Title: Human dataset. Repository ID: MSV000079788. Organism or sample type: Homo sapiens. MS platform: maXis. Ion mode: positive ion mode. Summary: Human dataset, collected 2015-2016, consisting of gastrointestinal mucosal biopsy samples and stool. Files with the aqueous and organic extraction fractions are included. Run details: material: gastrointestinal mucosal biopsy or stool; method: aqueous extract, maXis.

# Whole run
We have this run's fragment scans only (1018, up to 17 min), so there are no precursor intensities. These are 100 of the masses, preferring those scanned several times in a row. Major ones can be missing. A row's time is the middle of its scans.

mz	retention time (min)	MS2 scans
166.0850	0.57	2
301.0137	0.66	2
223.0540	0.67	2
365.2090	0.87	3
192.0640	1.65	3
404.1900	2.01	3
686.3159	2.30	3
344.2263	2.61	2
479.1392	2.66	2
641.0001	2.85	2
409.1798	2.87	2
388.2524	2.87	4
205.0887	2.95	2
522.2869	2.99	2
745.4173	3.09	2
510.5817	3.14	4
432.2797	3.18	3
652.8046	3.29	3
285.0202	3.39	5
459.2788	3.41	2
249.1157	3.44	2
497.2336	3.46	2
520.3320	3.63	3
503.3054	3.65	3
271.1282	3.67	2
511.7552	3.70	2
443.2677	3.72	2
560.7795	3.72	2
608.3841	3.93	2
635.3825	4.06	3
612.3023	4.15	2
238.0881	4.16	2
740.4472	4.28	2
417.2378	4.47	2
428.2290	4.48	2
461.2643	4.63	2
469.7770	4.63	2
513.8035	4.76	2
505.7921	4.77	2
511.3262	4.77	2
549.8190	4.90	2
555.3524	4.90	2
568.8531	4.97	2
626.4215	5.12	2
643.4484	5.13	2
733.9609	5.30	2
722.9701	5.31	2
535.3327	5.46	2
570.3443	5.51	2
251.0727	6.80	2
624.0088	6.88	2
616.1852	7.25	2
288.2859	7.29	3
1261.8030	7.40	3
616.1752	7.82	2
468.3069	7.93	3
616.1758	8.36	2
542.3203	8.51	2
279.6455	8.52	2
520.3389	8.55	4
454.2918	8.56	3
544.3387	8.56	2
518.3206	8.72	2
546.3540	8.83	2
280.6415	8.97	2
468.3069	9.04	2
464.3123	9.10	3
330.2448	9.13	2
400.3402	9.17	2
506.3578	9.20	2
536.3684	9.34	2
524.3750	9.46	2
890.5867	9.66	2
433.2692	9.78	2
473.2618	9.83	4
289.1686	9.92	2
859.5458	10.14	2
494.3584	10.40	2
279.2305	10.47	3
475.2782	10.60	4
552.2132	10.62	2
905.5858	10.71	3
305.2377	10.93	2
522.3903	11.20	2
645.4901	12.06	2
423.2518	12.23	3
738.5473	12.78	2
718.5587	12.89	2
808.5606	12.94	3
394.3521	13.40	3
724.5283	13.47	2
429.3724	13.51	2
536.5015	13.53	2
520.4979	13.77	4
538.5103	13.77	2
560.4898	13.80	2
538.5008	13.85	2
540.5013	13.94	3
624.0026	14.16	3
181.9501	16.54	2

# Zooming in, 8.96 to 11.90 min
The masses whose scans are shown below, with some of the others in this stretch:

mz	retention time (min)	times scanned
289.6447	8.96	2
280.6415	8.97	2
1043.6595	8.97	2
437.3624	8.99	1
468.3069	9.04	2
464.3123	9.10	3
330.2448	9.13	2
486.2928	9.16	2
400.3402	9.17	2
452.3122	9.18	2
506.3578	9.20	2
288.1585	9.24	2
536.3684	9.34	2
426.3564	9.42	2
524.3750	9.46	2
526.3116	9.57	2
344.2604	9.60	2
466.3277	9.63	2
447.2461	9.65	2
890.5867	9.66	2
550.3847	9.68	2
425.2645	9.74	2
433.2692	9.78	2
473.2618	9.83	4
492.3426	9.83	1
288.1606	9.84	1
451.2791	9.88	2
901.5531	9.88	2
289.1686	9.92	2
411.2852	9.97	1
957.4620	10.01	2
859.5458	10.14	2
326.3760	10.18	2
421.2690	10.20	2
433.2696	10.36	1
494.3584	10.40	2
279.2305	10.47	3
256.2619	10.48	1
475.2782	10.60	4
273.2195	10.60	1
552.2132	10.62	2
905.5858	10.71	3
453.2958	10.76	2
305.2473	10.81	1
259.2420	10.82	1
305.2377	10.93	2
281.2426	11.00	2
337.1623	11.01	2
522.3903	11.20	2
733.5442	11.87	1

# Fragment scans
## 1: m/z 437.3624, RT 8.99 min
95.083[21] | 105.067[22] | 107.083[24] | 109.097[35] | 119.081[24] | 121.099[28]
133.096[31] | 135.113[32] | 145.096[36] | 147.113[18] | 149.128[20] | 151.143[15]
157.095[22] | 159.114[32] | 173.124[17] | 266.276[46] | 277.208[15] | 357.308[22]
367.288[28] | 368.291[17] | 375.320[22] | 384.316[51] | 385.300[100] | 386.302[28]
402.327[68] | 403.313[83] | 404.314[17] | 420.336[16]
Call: Precursor loses NH3 to 420.336. By mass alone: 145.096 C6H13N2O2+.

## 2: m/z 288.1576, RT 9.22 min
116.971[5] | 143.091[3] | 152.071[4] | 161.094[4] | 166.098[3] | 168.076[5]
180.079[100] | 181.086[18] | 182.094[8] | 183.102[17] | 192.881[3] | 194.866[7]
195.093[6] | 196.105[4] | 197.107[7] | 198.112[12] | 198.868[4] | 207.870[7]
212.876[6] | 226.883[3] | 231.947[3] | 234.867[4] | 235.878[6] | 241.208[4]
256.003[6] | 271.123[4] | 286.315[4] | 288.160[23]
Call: Best ion formula, uncertain: C17H22NO3+.

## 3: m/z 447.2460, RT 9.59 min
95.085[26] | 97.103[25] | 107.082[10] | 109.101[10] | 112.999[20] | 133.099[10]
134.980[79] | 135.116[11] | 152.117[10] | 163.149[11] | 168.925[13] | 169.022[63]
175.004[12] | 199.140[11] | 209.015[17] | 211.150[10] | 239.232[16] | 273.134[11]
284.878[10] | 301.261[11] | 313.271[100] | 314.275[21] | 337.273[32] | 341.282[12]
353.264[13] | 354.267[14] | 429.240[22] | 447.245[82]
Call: Best ion formula, uncertain: C20H41NaO7P+. A better scan would help confirm this.

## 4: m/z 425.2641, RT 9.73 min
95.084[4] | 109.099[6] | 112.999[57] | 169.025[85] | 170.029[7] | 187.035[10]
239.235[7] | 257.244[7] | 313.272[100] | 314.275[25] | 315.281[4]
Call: [M+H]+ of C20H41O7P; a weak lead is CCCCCCCCCCCCCCCC(=O)OCC(O)COP(=O)(O)OC or something close to it. Likely class: Glycerophospholipids.
Assigned peaks:
m/z 313.272 C19H37O3+ loss of CH5O4P
m/z 239.235 C16H31O+ loss of C4H11O6P
m/z 187.035 C4H12O6P+
m/z 169.025 C4H10O5P+
m/z 112.999 CH6O4P+
m/z 109.099 C8H13+

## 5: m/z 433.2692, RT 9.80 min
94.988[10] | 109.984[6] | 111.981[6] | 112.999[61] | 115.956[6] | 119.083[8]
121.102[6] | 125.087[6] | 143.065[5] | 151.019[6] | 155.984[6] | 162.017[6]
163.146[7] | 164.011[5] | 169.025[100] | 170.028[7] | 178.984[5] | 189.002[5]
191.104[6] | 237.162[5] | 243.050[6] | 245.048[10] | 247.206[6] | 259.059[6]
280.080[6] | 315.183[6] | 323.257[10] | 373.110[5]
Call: Best ion formula, uncertain: C22H42O6P+. A better scan would help confirm this.
Possible structures for C22H41O6P [M+H]+ (probability):
CCCCCCCCC=CCCCCCCCC(=O)OCC1COP(=O)(OC)O1, p=0.10
CCCCCCCCC=CCCCCCCCC(=O)OC1CP(=O)(O)OCC1O, p=0.04
CCCCCCCCC=CCCCCCCCC(=O)OC1COP(=O)(O)CC1O, p=0.03
something else, p=0.83
Assigned peaks:
m/z 323.257 C20H35O3+ loss of C2H7O3P
m/z 237.162 C18H21+
m/z 191.104 C12H15O2+
m/z 169.025 C4H10O5P+
m/z 163.146 C12H19+
m/z 112.999 CH6O4P+
m/z 94.988 CH4O3P+

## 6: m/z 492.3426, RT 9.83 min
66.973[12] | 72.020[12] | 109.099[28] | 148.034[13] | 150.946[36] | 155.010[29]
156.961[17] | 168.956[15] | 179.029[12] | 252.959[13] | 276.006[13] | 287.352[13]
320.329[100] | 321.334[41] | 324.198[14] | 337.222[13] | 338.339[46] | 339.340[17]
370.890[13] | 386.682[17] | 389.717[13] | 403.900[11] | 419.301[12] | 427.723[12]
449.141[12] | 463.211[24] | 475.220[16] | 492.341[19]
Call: Tentatively the lipid LPE O-20:2 (C25H50NO6P, [M+H]+). Some main peaks are unassigned, so the spectrum may be mixed.

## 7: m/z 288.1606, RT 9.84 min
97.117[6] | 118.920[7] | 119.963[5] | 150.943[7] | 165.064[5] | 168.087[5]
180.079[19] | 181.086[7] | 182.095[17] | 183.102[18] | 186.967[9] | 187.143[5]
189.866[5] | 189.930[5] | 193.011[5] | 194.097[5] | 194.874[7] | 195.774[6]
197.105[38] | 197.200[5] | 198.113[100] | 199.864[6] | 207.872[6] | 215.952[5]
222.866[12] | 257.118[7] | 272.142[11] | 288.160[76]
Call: Best ion formula, uncertain: C17H22NO3+. A better scan would help confirm this.

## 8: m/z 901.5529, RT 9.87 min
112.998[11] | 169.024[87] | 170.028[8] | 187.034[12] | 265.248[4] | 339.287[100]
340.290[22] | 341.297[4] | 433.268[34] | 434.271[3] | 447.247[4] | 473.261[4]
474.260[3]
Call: Best ion formula, uncertain: C44H87O14P2+. Another ion of the same compound would help confirm this.
Assigned peaks:
m/z 339.287 C21H39O3+
m/z 187.034 C4H12O6P+
m/z 169.024 C4H10O5P+
m/z 112.998 CH6O4P+

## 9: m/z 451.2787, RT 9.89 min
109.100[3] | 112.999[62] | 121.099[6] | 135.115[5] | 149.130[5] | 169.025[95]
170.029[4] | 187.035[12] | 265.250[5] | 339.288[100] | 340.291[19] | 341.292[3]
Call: [M+H]+ of C22H43O7P; a weak lead is CCCCCCCCC=CCCCCCCCC(=O)OCC(O)COP(=O)(O)OC or something close to it.
Assigned peaks:
m/z 339.288 C21H39O3+ loss of CH5O4P
m/z 265.250 C18H33O+ loss of C4H11O6P
m/z 187.035 C4H12O6P+
m/z 169.025 C4H10O5P+
m/z 135.115 C10H15+
m/z 121.099 C9H13+
m/z 112.999 CH6O4P+

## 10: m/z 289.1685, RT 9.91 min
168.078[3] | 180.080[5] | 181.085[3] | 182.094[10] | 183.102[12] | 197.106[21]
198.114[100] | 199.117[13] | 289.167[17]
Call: [M+H]+ of C20H20N2; best candidate, uncertain: DTPD, Cc1ccccc1Nc1ccc(Nc2ccccc2C)cc1. Likely class: Benzene and substituted derivatives.
Possible structures for C20H20N2 [M+H]+ (probability):
DTPD, Cc1ccccc1Nc1ccc(Nc2ccccc2C)cc1, p=0.68
1-N,4-N-bis(4-methylphenyl)benzene-1,4-diamine, Cc1ccc(Nc2ccc(Nc3ccc(C)cc3)cc2)cc1, p=0.08
1-N,4-N-bis(3-methylphenyl)benzene-1,4-diamine, Cc1cccc(Nc2ccc(Nc3cccc(C)c3)cc2)c1, p=0.03
something else, p=0.21
Assigned peaks:
m/z 289.167 precursor
m/z 197.106 C13H13N2+ loss of C7H8
m/z 180.080 C13H10N+ loss of C7H11N

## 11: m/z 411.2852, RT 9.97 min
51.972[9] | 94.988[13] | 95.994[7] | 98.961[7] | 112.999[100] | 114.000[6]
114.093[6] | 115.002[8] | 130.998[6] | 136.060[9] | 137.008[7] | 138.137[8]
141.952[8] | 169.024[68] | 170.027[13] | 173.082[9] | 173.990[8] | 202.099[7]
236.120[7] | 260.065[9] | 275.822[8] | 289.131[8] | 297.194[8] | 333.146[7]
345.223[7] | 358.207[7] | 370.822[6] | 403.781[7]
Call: [M+H]+ of C20H43O6P; a weak lead is mlpa(O-16:0), CCCCCCCCCCCCCCCCOCC(O)COP(=O)(O)OC or something close to it.
Possible structures for C20H43O6P [M+H]+ (probability):
mlpa(O-16:0), CCCCCCCCCCCCCCCCOCC(O)COP(=O)(O)OC, p=0.40
2,3-dioctoxypropyl methyl hydrogen phosphate, CCCCCCCCOCC(COP(=O)(O)OC)OCCCCCCCC, p=0.12
something else, p=0.48
Assigned peaks:
m/z 169.024 C4H10O5P+
m/z 112.999 CH6O4P+
m/z 94.988 CH4O3P+

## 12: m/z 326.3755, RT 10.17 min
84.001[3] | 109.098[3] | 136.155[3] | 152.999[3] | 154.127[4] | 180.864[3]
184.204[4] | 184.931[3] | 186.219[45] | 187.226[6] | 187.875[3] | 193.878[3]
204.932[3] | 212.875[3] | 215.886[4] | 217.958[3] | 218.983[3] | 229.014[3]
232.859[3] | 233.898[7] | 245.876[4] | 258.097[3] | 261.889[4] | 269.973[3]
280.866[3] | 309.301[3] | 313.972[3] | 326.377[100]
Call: [M]+ of C22H48N; a weak lead is Didecyl-dimethylammonium, CCCCCCCCCC[N+](C)(C)CCCCCCCCCC or something close to it.
Assigned peaks:
m/z 326.377 precursor
m/z 186.219 C12H28N+ loss of C10H20
m/z 184.204 C12H26N+ loss of C10H22

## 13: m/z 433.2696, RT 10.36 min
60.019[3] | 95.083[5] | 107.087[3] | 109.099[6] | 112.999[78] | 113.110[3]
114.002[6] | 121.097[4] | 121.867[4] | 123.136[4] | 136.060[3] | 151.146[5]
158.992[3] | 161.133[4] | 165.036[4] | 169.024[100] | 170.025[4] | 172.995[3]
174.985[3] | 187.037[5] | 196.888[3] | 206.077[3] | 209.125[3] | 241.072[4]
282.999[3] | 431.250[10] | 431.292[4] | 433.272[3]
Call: Best ion formula, uncertain: C22H42O6P+. A better scan would help confirm this.
Possible structures for C22H41O6P [M+H]+ (probability):
CCCCCCCCC=CCCCCCCCC(=O)OCC1COP(=O)(OC)O1, p=0.15
something else, p=0.85
Assigned peaks:
m/z 433.272 precursor
m/z 169.024 C4H10O5P+
m/z 112.999 CH6O4P+

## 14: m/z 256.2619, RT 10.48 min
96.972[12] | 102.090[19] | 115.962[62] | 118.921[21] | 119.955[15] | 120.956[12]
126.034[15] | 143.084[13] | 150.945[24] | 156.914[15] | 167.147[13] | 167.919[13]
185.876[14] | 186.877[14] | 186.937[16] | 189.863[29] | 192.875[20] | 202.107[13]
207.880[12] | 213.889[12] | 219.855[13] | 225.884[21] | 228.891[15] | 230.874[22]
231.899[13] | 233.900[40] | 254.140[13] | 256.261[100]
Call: Best ion formula, uncertain: C16H34NO+. A better scan would help confirm this. Some main peaks are unassigned, so the spectrum may be mixed.

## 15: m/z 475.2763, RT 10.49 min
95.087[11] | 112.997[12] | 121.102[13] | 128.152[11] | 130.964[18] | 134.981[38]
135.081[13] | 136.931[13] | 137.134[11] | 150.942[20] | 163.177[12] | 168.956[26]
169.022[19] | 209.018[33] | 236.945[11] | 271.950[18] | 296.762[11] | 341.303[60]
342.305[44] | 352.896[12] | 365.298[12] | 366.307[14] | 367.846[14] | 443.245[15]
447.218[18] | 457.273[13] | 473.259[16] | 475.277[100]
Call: The ion is C22H45NaO7P+. A better scan would help confirm this.

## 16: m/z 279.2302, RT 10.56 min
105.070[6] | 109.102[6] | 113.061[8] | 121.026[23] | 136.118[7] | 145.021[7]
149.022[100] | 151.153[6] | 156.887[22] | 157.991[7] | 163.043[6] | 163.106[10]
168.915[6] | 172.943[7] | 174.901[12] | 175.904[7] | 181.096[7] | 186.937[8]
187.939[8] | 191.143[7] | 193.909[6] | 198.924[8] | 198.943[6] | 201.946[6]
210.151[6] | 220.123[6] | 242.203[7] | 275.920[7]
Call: The ion is C18H31O2+. A better scan would help confirm this. Some main peaks are unassigned, so the spectrum may be mixed.

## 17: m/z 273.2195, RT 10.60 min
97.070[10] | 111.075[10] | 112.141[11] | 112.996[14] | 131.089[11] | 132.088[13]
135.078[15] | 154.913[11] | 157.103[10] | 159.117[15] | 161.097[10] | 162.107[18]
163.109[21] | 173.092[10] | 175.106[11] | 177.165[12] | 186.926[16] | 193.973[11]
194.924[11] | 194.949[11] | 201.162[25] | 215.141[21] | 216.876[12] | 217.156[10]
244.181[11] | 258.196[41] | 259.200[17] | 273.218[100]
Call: Best ion formula, uncertain: C19H29O+.

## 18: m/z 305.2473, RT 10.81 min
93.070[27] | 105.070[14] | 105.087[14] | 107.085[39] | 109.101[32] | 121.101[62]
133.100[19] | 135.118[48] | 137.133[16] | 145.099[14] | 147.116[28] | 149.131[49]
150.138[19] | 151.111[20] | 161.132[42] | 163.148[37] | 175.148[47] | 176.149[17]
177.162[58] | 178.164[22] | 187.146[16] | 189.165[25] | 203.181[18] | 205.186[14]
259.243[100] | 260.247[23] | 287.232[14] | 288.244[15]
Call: The ion is C20H33O2+.
Assigned peaks:
m/z 187.146 C14H19+ loss of C6H14O2
m/z 177.162 C13H21+ loss of C7H12O2
m/z 175.148 C13H19+ loss of C7H14O2
m/z 163.148 C12H19+ loss of C8H14O2
m/z 161.132 C12H17+ loss of C8H16O2
m/z 151.111 C10H15O+ loss of C10H18O
m/z 149.131 C11H17+ loss of C9H16O2
m/z 147.116 C11H15+ loss of C9H18O2
m/z 137.133 C10H17+ loss of C10H16O2
m/z 133.100 C10H13+ loss of C10H20O2
m/z 121.101 C9H13+ loss of C11H20O2
m/z 109.101 C8H13+ loss of C12H20O2
m/z 107.085 C8H11+ loss of C12H22O2
m/z 105.070 C8H9+
m/z 93.070 C7H9+

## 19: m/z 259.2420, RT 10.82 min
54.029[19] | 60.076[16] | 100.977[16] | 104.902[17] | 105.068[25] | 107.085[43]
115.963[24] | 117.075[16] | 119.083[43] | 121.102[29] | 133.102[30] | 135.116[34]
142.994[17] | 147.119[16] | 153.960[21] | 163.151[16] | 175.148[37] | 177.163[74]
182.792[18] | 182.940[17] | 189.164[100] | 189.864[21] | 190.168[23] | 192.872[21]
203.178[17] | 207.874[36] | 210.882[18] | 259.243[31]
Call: Best ion formula, uncertain: C19H31+. Some main peaks are unassigned, so the spectrum may be mixed.

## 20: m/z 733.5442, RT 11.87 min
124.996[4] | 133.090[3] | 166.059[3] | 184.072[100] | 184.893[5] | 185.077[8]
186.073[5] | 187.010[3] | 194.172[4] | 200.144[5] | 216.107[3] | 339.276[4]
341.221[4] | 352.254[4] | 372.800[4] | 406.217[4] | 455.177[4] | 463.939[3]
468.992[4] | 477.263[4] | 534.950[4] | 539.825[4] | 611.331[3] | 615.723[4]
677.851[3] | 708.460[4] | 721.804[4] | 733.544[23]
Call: Ion C39H78N2O8P+, likely [M+NH4]+ of C39H74NO8P; structure open. Likely class: Glycerophospholipids.
Assigned peaks:
m/z 733.544 precursor
m/z 200.144 C14H18N+
m/z 186.073 C8H12NO4+
m/z 184.072 C5H15NO4P+

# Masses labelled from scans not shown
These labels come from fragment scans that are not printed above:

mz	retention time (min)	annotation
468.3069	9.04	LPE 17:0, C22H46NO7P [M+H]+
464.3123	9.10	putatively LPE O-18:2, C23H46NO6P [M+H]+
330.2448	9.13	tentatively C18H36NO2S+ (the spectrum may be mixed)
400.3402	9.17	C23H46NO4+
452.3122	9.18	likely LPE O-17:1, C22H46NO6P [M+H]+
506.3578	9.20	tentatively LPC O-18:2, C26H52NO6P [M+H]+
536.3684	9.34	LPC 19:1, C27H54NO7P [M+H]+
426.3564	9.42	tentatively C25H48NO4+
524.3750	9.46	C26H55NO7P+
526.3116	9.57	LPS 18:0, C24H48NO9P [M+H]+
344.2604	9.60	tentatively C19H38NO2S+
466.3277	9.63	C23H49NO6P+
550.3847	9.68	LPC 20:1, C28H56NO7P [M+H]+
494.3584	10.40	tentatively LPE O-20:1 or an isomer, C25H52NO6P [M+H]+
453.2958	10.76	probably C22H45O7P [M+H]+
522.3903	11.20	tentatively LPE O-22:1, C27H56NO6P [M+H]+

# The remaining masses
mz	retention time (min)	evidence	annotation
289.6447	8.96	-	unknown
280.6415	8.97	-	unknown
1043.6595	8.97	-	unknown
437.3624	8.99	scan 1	unknown
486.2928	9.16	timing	probably [M+Na]+ of the molecule that gives 464.3123 (putatively LPE O-18:2)
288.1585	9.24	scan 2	tentatively C17H22NO3+
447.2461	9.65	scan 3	tentatively C20H41NaO7P+
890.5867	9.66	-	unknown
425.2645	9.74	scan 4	tentatively CCCCCCCCCCCCCCCC(=O)OCC(O)COP(=O)(O)OC or an isomer, C20H41O7P [M+H]+
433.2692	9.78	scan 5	tentatively C22H42O6P+
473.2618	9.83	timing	probably [M+Na]+ of the molecule that gives 451.2791 (tentatively CCCCCCCCC=CCCCCCCCC(=O)OCC(O)COP(=O)(O)OC or an isomer)
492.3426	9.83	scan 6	tentatively LPE O-20:2, C25H50NO6P [M+H]+ (the spectrum may be mixed)
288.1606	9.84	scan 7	tentatively C17H22NO3+
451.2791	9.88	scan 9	tentatively CCCCCCCCC=CCCCCCCCC(=O)OCC(O)COP(=O)(O)OC or an isomer, C22H43O7P [M+H]+
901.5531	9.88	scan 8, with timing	probably [2M+H]+ of the molecule that gives 451.2791 (tentatively CCCCCCCCC=CCCCCCCCC(=O)OCC(O)COP(=O)(O)OC or an isomer)
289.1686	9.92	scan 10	tentatively DTPD, C20H20N2 [M+H]+, usually a lab contaminant
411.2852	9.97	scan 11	tentatively mlpa(O-16:0) or an isomer, C20H43O6P [M+H]+
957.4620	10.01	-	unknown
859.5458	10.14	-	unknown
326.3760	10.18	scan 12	tentatively Didecyl-dimethylammonium or an isomer, C22H48N [M]+, usually a lab contaminant
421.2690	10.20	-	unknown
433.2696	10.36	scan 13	tentatively C22H42O6P+
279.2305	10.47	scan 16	probably C18H31O2+ (the spectrum may be mixed)
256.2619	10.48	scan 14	tentatively C16H34NO+ (the spectrum may be mixed)
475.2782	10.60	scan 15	probably C22H45NaO7P+
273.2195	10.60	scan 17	tentatively C19H29O+
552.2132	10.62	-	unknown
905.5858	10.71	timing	probably [2M+H]+ of the molecule that gives 453.2958 (C22H45O7P)
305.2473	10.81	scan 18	C20H33O2+
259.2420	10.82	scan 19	tentatively C19H31+ (the spectrum may be mixed)
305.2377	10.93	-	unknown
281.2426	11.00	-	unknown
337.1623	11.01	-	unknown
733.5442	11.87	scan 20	probably C39H74NO8P [M+NH4]+

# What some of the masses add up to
- At 9.10 min, 2 masses probably come from one molecule, putatively LPE O-18:2 (C23H46NO6P): 464.3123 [M+H]+ and 486.2928 [M+Na]+.
- At 9.88 min, 3 masses probably come from one molecule, tentatively CCCCCCCCC=CCCCCCCCC(=O)OCC(O)COP(=O)(O)OC or an isomer (C22H43O7P): 451.2791 [M+H]+, 473.2618 [M+Na]+ and 901.5531 [2M+H]+.
- At 10.76 min, 2 masses probably come from one molecule, C22H45O7P: 453.2958 [M+H]+ and 905.5858 [2M+H]+.